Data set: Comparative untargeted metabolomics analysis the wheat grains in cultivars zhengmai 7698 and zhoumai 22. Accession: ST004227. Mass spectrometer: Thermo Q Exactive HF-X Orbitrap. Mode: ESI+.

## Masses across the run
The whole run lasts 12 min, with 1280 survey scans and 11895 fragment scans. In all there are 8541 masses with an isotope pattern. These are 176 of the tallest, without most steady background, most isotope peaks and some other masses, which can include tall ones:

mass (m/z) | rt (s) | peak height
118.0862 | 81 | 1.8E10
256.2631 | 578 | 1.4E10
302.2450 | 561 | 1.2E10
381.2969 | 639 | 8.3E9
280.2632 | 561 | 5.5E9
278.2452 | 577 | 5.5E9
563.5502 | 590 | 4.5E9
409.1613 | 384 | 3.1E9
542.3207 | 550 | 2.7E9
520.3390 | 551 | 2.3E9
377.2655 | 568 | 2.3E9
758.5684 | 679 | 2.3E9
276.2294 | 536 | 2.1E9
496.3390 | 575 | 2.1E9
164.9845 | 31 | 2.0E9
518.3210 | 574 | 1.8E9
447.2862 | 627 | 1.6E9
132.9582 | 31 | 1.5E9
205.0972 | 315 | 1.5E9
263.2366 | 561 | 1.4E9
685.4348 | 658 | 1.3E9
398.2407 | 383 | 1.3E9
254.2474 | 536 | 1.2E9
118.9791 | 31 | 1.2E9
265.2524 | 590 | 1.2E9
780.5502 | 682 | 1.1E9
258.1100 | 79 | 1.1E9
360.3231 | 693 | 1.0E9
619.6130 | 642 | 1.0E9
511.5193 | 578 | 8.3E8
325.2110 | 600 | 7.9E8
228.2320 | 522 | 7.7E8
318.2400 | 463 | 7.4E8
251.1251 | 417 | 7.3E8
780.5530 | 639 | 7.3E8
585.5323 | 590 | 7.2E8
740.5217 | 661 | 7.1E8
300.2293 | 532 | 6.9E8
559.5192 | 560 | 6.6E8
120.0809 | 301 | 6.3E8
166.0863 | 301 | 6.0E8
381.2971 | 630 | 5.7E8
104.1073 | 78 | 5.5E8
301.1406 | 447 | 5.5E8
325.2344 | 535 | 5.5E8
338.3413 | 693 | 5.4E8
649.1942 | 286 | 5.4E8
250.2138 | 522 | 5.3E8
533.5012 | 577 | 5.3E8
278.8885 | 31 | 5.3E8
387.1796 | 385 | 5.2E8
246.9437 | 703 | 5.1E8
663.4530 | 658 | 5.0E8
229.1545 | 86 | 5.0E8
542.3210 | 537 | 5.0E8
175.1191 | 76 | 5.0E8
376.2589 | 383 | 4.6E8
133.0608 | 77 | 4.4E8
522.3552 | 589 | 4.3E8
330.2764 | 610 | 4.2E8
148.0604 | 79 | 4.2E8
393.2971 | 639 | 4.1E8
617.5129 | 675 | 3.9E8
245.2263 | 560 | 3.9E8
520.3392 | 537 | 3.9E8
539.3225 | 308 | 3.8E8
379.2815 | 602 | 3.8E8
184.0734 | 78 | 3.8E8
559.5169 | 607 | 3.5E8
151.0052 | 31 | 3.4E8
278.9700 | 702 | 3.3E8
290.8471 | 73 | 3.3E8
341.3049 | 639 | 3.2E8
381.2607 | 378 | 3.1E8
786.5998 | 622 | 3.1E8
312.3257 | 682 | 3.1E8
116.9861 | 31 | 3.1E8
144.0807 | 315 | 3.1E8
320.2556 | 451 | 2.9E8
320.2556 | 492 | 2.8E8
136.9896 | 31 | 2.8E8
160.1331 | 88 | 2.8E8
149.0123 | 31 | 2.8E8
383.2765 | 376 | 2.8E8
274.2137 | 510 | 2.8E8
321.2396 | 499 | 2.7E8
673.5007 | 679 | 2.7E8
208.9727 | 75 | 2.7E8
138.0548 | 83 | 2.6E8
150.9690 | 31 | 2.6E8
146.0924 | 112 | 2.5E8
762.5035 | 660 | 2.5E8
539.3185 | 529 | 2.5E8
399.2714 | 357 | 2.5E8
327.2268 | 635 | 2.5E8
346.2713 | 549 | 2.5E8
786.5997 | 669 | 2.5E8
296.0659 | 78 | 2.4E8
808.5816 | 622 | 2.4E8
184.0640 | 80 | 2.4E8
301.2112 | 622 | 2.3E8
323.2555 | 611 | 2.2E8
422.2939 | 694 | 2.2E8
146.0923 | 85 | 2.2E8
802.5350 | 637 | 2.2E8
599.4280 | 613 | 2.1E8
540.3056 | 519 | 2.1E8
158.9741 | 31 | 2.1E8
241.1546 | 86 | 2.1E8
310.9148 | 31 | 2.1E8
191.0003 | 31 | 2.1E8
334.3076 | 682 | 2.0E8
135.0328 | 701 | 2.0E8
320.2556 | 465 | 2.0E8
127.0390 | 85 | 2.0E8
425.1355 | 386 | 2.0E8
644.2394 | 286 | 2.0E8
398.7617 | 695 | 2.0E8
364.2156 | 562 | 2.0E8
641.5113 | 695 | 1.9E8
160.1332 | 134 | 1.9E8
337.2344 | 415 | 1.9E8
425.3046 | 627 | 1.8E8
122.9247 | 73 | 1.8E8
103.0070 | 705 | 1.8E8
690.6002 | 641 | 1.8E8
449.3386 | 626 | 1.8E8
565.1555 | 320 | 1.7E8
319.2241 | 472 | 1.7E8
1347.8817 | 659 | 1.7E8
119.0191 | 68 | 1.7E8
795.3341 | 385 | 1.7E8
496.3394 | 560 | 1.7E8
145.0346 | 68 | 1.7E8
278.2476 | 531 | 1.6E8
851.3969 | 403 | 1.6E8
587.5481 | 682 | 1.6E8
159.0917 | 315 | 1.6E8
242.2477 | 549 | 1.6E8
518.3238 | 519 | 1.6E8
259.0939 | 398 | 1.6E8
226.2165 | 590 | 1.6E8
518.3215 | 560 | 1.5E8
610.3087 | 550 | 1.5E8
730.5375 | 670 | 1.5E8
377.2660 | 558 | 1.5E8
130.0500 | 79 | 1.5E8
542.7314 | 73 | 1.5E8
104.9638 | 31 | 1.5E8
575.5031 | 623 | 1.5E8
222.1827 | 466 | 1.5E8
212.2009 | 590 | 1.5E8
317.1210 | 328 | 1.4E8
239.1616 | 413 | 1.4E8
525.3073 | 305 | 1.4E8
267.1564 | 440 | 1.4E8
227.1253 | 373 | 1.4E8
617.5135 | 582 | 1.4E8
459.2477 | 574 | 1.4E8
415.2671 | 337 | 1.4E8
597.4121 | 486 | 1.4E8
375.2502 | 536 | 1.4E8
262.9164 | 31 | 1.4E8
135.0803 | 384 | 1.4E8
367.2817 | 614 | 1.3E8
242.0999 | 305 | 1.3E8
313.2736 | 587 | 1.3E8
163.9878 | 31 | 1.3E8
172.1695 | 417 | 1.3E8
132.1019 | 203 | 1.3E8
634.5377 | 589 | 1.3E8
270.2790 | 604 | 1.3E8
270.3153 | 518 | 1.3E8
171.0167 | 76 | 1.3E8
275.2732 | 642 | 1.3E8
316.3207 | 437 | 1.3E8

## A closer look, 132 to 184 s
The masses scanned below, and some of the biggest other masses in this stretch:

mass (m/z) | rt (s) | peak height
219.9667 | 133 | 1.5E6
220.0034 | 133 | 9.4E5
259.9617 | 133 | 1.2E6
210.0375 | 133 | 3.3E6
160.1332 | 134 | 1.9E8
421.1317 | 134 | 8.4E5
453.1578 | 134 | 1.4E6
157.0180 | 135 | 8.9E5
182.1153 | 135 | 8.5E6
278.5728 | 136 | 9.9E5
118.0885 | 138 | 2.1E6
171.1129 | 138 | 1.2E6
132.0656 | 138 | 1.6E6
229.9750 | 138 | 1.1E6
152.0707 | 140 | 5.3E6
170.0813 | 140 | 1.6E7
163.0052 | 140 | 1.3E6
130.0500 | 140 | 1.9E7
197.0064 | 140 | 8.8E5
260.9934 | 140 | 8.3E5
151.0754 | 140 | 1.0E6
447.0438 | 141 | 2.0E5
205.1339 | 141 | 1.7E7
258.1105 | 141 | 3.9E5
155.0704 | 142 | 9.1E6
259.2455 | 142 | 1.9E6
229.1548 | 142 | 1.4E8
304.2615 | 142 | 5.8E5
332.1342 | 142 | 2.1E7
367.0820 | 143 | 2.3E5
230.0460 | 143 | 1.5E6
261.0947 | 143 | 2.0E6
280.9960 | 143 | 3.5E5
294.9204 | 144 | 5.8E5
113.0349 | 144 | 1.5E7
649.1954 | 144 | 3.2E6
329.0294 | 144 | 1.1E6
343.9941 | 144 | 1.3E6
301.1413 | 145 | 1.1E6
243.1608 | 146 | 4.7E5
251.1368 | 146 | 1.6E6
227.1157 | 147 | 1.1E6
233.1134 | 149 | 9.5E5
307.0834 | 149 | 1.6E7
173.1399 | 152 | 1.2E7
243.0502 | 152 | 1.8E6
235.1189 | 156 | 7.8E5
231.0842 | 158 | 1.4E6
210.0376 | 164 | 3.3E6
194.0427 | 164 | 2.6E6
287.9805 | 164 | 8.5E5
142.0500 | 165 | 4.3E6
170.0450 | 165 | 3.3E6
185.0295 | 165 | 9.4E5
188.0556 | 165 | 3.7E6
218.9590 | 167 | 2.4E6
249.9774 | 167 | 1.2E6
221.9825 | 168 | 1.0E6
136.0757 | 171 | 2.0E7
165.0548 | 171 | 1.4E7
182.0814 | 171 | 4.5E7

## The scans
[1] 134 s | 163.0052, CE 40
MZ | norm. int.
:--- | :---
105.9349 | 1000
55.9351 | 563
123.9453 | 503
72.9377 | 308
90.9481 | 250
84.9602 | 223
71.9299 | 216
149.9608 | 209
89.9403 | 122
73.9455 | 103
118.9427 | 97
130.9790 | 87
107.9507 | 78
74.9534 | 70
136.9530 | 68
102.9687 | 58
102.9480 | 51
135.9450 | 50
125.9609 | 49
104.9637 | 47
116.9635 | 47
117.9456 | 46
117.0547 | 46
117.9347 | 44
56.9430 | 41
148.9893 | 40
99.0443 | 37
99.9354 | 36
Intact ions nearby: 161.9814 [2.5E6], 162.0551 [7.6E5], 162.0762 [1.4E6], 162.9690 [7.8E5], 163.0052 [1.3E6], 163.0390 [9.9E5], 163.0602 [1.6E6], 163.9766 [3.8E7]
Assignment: Reads as inorganic or metal-containing ion. Confidence 0.80. The spectrum may be mixed.

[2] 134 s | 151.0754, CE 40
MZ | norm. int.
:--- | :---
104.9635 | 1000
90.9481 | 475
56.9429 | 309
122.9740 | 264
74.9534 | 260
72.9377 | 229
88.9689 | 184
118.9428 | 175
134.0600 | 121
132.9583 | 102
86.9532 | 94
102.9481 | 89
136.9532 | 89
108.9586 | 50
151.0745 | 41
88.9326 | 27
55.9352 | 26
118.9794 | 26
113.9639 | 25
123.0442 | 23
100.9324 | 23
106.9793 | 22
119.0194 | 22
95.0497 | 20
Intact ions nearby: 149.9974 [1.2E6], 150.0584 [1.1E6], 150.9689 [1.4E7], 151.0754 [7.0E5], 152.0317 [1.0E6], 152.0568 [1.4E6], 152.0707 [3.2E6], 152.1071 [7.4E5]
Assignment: Reads as inorganic or metal-containing ion. Confidence 0.80. The spectrum may be mixed.

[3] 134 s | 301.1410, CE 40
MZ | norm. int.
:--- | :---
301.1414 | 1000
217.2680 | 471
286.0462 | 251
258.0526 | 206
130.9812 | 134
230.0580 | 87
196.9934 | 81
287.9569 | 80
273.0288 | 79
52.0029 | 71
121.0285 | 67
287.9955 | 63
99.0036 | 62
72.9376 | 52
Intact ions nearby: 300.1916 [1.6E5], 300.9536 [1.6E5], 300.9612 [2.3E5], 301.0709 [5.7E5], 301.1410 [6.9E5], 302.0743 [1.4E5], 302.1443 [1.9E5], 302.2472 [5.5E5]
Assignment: Ion formula probably C16H22NaO4+. Another ion of the same compound would help confirm this. The spectrum may be mixed.

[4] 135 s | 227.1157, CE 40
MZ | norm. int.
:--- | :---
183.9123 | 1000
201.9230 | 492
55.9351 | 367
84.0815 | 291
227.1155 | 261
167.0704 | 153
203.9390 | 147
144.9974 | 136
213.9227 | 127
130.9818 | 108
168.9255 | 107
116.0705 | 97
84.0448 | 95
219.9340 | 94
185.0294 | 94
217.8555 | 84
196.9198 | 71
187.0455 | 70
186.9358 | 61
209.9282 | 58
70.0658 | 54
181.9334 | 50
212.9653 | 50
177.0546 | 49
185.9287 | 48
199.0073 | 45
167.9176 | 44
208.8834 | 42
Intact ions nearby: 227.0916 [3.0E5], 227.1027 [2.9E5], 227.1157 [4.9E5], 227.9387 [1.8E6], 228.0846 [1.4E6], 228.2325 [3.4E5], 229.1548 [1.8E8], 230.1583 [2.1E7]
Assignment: The ion is C12H16N2NaO+. Another ion of the same compound would help confirm this. Much of the strong signal is not assigned to this ion. The spectrum may be mixed.

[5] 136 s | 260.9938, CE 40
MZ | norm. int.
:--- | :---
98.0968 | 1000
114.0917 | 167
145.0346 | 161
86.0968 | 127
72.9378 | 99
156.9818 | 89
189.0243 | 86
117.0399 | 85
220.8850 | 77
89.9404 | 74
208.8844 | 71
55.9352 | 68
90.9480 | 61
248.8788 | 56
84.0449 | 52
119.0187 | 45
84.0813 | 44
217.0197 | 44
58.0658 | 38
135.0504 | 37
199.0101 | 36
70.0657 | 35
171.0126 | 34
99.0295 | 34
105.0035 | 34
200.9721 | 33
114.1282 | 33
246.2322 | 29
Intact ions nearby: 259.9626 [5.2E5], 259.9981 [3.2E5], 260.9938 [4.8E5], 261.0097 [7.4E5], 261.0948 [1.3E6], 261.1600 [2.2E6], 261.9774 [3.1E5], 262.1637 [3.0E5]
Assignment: Reads as inorganic or metal-containing ion. This scan alone may not settle the call. Confidence 0.78. The spectrum may be mixed.

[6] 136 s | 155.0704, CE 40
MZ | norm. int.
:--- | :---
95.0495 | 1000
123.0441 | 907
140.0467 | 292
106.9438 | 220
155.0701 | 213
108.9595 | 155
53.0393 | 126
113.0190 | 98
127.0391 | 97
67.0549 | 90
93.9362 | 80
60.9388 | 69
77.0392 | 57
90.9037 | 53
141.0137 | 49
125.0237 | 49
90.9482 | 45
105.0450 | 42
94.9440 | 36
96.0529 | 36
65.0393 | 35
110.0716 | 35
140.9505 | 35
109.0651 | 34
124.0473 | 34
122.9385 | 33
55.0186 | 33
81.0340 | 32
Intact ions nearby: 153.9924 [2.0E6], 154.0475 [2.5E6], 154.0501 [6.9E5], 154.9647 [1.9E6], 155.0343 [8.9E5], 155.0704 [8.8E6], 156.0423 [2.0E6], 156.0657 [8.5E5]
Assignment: The ion is C8H11O3+. May be an in-source fragment. Confidence 1.00.
Peak formulas, by exact mass:
- m/z 53.0393 C4H5+ (loss of C4H6O3)
- m/z 67.0549 C5H7+ (loss of C3H4O3)
- m/z 77.0392 C6H5+ (loss of C2H6O3)
- m/z 95.0495 C6H7O+ (loss of C2H4O2)
- m/z 123.0441 C7H7O2+ (loss of CH4O)
- m/z 125.0237 C6H5O3+ (loss of C2H6)
- m/z 127.0391 C6H7O3+ (loss of C2H4)
- m/z 140.0467 C7H8O3+•
- m/z 155.0701 C8H11O3+ (precursor)

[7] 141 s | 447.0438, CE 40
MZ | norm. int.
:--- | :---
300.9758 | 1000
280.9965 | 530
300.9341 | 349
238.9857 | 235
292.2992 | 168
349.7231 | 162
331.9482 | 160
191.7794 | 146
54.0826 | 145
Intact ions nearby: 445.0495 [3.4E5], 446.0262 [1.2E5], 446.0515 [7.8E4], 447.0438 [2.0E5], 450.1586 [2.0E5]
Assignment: Reads as inorganic or metal-containing ion. Confidence 0.65.

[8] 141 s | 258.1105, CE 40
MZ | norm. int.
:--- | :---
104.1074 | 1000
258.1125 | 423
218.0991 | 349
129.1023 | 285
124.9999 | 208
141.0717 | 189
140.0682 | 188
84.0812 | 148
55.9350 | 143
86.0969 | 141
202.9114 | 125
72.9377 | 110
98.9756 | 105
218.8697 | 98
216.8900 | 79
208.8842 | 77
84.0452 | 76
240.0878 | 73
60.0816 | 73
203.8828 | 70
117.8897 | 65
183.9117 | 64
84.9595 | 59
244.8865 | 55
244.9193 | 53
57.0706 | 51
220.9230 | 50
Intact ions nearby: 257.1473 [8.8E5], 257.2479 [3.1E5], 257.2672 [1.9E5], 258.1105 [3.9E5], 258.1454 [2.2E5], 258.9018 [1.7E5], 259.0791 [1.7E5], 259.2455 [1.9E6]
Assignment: The ion is C8H21NO6P+. Confidence 0.93. Likely class: Glycerophospholipids.
Peak formulas, by exact mass:
- m/z 57.0706 C4H9+
- m/z 60.0816 C3H10N+ (loss of C5H11O6P)
- m/z 84.0452 C4H6NO+
- m/z 84.0812 C5H10N+
- m/z 86.0969 C5H12N+ (loss of C3H9O6P)
- m/z 104.1074 C5H14NO+ (loss of C3H7O5P)
- m/z 124.9999 C2H6O4P+ (loss of C6H15NO2)
- m/z 258.1125 C8H21NO6P+ (precursor)

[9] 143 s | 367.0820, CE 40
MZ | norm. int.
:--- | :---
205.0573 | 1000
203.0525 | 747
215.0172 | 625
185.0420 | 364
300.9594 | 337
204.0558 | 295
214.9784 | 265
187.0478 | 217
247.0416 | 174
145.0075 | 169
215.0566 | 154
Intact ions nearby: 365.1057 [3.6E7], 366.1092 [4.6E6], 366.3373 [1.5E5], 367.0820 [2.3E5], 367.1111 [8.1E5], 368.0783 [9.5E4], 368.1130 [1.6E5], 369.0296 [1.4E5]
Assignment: No formula scored well. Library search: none. The spectrum may be mixed.

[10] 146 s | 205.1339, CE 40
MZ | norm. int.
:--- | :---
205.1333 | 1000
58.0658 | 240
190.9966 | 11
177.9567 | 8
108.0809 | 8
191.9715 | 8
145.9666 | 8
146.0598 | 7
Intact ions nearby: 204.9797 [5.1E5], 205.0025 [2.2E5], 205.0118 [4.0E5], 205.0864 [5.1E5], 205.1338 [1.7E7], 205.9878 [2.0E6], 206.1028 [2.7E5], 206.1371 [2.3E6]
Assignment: C12H17N2O+; most likely C12H16N2O as [M+H]+. No structure assigned. Confidence 0.93.
Structure candidates for C12H16N2O [M+H]+, most likely first:
- N-Methylcytisine, CN1CC2CC(C1)c1cccc(=O)n1C2 (0.49)
- other (0.51)
Peak formulas, by exact mass:
- m/z 58.0658 C3H8N+ (loss of C9H9NO)
- m/z 205.1333 C12H17N2O+ (precursor)

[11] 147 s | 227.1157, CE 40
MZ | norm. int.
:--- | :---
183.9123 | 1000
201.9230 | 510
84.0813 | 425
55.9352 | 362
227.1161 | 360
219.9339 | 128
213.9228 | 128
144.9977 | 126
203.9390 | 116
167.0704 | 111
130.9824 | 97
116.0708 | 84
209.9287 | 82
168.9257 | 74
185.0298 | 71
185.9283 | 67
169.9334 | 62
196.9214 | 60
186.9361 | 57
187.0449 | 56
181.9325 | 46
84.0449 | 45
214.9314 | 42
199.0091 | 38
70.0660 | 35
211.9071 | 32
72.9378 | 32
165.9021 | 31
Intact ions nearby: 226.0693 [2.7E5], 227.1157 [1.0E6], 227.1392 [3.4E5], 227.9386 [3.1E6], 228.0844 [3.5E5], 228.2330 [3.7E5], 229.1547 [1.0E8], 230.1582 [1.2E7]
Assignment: The ion is C12H16N2NaO+. Another ion of the same compound would help confirm this. Much of the strong signal is not assigned to this ion. The spectrum may be mixed.

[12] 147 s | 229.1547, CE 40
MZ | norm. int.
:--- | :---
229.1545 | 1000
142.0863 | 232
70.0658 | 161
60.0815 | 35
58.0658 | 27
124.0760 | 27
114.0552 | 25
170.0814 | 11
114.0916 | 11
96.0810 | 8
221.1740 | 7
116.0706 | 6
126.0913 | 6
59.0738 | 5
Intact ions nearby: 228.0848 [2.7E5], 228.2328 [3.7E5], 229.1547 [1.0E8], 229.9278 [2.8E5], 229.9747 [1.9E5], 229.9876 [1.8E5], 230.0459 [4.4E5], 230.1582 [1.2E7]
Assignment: [M]+ of C11H21N2O3, probably Tmap, CC(C(=O)N1CCCC1C(=O)[O-])[N+](C)(C)C. Confidence 0.70. Likely class: Carboxylic acids and derivatives.
Structure candidates for C11H20N2O3 [M]+, most likely first:
- Tmap, CC(C(=O)N1CCCC1C(=O)[O-])[N+](C)(C)C (0.70)
- other (0.30)
Peak formulas, by exact mass:
- m/z 58.0658 C3H8N+ (loss of C8H13NO3)
- m/z 60.0815 C3H10N+ protonated trimethylamine
- m/z 70.0658 C4H8N+ pyrrolinium (proline/pyrrolidine immonium)
- m/z 114.0552 C5H8NO2+ (loss of C6H13NO)
- m/z 114.0916 C6H12NO+ (loss of C5H9NO2)
- m/z 124.0760 C7H10NO+ (loss of C4H11NO2)
- m/z 142.0863 C7H12NO2+ (loss of C4H9NO)
- m/z 170.0814 C8H12NO3+ (loss of C3H9N)
- m/z 229.1545 C11H21N2O3+ (precursor)

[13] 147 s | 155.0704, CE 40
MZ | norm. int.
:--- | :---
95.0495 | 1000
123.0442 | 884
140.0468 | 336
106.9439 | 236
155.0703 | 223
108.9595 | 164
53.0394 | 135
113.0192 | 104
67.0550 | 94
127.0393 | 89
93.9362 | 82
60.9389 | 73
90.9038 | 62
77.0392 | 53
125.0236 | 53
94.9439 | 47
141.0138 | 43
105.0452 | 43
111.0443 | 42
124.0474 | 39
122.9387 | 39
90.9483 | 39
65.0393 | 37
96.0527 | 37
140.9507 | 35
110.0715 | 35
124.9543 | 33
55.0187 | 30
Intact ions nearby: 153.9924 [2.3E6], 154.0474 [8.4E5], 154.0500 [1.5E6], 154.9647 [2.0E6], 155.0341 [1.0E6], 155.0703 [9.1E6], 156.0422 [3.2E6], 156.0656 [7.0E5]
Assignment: The ion is C8H11O3+. May be an in-source fragment. Confidence 1.00.
Peak formulas, by exact mass:
- m/z 53.0394 C4H5+ (loss of C4H6O3)
- m/z 67.0550 C5H7+ (loss of C3H4O3)
- m/z 77.0392 C6H5+ (loss of C2H6O3)
- m/z 95.0495 C6H7O+ (loss of C2H4O2)
- m/z 111.0443 C6H7O2+ (loss of C2H4O)
- m/z 123.0442 C7H7O2+ (loss of CH4O)
- m/z 125.0236 C6H5O3+ (loss of C2H6)
- m/z 127.0393 C6H7O3+ (loss of C2H4)
- m/z 140.0468 C7H8O3+•
- m/z 155.0703 C8H11O3+ (precursor)

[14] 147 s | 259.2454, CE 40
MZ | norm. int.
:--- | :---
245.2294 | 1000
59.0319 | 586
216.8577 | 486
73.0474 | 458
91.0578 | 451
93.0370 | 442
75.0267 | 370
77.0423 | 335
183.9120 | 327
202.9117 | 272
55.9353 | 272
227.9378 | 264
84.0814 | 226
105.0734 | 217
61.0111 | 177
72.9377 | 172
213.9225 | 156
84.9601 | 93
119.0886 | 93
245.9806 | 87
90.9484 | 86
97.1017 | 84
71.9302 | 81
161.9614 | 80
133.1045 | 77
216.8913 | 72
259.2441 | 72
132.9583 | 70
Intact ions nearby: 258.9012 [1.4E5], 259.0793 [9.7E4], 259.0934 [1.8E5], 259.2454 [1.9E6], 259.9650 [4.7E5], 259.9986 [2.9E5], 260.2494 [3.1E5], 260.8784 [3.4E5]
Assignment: No formula scored well. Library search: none.

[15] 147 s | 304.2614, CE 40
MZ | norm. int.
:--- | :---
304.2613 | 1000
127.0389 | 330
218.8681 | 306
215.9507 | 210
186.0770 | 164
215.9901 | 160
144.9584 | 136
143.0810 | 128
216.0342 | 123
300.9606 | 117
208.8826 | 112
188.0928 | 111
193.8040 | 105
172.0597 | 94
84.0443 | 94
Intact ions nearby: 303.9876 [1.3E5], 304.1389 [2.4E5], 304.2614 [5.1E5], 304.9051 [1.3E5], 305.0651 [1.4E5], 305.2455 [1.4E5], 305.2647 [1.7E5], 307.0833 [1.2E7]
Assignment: The ion is C18H35NNaO+. Another ion of the same compound would help confirm this. The spectrum may be mixed.

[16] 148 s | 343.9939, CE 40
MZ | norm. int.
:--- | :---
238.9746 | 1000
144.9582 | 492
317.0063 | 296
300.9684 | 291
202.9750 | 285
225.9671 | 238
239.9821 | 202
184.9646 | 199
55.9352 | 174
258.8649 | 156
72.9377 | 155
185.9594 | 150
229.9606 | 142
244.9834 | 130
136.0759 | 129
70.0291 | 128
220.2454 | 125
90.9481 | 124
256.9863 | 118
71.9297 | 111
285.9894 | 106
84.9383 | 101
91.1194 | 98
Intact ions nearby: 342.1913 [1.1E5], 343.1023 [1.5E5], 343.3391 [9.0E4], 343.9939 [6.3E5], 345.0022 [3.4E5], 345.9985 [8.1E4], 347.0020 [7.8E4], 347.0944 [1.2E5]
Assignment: Reads as inorganic or metal-containing ion. Confidence 0.80.

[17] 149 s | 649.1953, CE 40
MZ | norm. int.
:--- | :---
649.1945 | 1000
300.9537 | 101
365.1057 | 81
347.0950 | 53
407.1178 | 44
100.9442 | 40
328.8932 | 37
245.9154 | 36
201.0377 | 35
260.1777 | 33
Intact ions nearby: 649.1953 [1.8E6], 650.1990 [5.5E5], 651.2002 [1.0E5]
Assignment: Ion formula probably C25H38NaO18+. Confidence 0.83.
Peak formulas, by exact mass:
- m/z 201.0377 C6H10NaO6+
- m/z 260.1777 C17H24O2+•
- m/z 347.0950 C12H20NaO10+
- m/z 365.1057 C12H22NaO11+
- m/z 649.1945 C25H38NaO18+ (precursor)

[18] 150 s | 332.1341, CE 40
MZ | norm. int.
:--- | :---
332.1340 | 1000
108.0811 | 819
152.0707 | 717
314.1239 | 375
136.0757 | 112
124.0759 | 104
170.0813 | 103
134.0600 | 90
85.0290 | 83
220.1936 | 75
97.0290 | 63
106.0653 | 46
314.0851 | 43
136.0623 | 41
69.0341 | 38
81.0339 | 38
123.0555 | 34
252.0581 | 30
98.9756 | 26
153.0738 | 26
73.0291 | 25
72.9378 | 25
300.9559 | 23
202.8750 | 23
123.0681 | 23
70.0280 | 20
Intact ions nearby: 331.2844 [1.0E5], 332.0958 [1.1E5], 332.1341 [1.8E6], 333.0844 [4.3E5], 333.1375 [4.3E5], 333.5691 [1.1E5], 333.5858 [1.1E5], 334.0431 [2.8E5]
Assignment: The ion is C14H22NO8+. Confidence 1.00. Likely class: Pyridines and derivatives.
Peak formulas, by exact mass:
- m/z 69.0341 C4H5O+
- m/z 81.0339 C5H5O+
- m/z 85.0290 C4H5O2+
- m/z 97.0290 C5H5O2+
- m/z 106.0653 C7H8N+
- m/z 108.0811 C7H10N+
- m/z 124.0759 C7H10NO+
- m/z 134.0600 C8H8NO+ (loss of C6H14O7)
- m/z 136.0757 C8H10NO+ (loss of C6H12O7)
- m/z 152.0707 C8H10NO2+ (loss of C6H12O6)
- m/z 170.0813 C8H12NO3+ (loss of C6H10O5)
- m/z 314.1239 C14H20NO7+ (loss of H2O)
- m/z 332.1340 C14H22NO8+ (precursor)

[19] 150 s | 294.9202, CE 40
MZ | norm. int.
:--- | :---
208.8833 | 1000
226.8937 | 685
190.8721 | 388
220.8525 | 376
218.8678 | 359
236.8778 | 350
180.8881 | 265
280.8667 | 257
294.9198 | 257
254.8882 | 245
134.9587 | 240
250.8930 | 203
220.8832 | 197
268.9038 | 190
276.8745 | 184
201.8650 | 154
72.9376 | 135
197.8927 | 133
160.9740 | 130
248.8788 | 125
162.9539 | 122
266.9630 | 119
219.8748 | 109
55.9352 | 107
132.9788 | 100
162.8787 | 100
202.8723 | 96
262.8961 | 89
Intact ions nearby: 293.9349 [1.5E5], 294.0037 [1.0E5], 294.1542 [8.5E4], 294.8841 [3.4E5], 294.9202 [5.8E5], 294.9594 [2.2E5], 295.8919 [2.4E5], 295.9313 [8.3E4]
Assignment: Reads as inorganic or metal-containing ion. Confidence 0.80. The spectrum may be mixed.

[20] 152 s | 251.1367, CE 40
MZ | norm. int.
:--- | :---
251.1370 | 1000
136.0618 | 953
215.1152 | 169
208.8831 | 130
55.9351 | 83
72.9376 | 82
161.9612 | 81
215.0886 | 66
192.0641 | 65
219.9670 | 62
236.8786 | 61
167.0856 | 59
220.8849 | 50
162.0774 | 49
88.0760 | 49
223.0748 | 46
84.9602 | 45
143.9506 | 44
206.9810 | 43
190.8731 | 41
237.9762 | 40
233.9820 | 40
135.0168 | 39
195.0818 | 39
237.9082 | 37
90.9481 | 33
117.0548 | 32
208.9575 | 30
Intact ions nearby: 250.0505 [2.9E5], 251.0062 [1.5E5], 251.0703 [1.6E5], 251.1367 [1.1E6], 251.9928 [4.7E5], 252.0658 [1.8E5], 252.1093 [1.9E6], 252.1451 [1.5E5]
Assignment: The ion is C11H20N2NaO3+. Another ion of the same compound would help confirm this. Confidence 0.97.
Peak formulas, by exact mass:
- m/z 88.0760 C4H10NO+ (loss of C7H10NNaO2)
- m/z 135.0168 C4H4N2NaO2+ (loss of C7H16O)
- m/z 192.0641 C8H11NNaO3+ (loss of C3H9N)
- m/z 251.1370 C11H20N2NaO3+ (precursor)

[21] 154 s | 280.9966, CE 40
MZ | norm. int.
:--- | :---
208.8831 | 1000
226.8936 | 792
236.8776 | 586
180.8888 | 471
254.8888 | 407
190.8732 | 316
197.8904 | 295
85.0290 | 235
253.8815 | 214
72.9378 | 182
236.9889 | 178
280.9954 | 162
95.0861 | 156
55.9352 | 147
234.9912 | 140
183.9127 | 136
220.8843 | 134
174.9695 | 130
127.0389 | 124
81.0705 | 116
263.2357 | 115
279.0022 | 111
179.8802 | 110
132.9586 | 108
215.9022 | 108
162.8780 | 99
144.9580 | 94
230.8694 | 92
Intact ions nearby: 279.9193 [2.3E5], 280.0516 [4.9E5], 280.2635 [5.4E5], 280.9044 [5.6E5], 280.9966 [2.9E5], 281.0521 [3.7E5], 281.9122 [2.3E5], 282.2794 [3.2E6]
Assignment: Reads as inorganic or metal-containing ion. Confidence 0.80. The spectrum may be mixed.

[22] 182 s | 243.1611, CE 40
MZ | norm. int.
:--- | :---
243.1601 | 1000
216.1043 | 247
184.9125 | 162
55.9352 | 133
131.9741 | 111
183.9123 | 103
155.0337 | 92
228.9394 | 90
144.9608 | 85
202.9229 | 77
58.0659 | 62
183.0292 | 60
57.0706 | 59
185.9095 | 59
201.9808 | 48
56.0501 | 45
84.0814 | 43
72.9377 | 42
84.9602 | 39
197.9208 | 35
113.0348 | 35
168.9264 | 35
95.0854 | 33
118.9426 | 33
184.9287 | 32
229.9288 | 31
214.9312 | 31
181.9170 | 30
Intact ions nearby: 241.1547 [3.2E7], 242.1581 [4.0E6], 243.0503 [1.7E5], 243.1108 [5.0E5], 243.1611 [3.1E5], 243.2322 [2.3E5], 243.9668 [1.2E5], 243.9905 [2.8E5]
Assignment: Ion formula probably C12H21N2O3+. The selected precursor is its M+2 isotope peak. The spectrum may be mixed.

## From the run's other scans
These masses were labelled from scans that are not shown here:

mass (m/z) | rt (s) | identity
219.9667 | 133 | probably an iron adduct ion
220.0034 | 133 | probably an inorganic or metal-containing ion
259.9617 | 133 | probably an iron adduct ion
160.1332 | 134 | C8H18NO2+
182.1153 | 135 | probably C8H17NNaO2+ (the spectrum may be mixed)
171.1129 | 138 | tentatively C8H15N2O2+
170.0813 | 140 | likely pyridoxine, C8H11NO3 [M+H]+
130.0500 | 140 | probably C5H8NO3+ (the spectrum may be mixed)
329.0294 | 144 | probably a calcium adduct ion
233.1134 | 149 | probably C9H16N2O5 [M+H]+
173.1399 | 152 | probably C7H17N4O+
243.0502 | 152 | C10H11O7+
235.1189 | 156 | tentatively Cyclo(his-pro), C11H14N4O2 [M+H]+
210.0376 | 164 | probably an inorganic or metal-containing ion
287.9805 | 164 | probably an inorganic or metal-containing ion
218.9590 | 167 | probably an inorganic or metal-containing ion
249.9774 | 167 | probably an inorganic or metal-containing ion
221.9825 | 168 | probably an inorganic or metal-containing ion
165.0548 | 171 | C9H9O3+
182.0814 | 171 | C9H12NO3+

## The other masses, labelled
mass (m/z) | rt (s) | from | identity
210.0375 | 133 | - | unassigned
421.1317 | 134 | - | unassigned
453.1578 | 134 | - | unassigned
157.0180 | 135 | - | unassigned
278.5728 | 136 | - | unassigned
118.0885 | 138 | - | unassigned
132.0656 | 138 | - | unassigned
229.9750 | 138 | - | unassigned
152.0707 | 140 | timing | probably [M+H-H2O]+ of the molecule that gives 170.0813 (likely pyridoxine)
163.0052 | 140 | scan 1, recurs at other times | probably an inorganic or metal-containing ion (perhaps background, or a peak's tail)
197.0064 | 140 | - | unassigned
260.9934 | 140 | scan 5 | probably an inorganic or metal-containing ion
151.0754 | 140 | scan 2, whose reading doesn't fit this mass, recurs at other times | unassigned (perhaps background, or a peak's tail)
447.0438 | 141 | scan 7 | probably an inorganic or metal-containing ion
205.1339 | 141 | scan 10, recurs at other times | probably C12H16N2O [M+H]+ (perhaps background, or a peak's tail)
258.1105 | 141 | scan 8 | C8H21NO6P+
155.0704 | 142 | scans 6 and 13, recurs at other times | C8H11O3+ (perhaps background, or a peak's tail)
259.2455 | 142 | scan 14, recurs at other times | unassigned (perhaps background, or a peak's tail)
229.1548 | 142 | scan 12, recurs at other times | likely Tmap, C11H21N2O3 [M]+ (perhaps background, or a peak's tail)
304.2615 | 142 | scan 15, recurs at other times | probably C18H35NNaO+ (the spectrum may be mixed) (perhaps background, or a peak's tail)
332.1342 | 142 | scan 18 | C14H22NO8+
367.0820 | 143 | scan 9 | unassigned
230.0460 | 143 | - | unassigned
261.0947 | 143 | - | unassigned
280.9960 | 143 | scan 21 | probably an inorganic or metal-containing ion
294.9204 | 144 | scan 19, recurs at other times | probably an inorganic or metal-containing ion (perhaps background, or a peak's tail)
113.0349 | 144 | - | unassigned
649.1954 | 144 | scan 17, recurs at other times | tentatively C25H38NaO18+ (perhaps background, or a peak's tail)
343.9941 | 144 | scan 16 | probably an inorganic or metal-containing ion
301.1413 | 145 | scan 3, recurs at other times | tentatively C16H22NaO4+ (the spectrum may be mixed) (perhaps background, or a peak's tail)
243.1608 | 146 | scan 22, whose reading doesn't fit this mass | unassigned
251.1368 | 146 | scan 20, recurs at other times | probably C11H20N2NaO3+ (perhaps background, or a peak's tail)
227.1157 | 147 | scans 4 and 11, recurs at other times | probably C12H16N2NaO+ (the spectrum may be mixed) (perhaps background, or a peak's tail)
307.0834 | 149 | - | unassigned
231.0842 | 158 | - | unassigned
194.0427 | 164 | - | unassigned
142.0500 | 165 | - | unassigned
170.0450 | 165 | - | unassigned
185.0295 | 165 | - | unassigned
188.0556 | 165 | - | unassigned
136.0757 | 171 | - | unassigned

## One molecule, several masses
- At 140 s, 2 masses probably come from one molecule, likely pyridoxine (C8H11NO3): 170.0813 [M+H]+ and 152.0707 [M+H-H2O]+.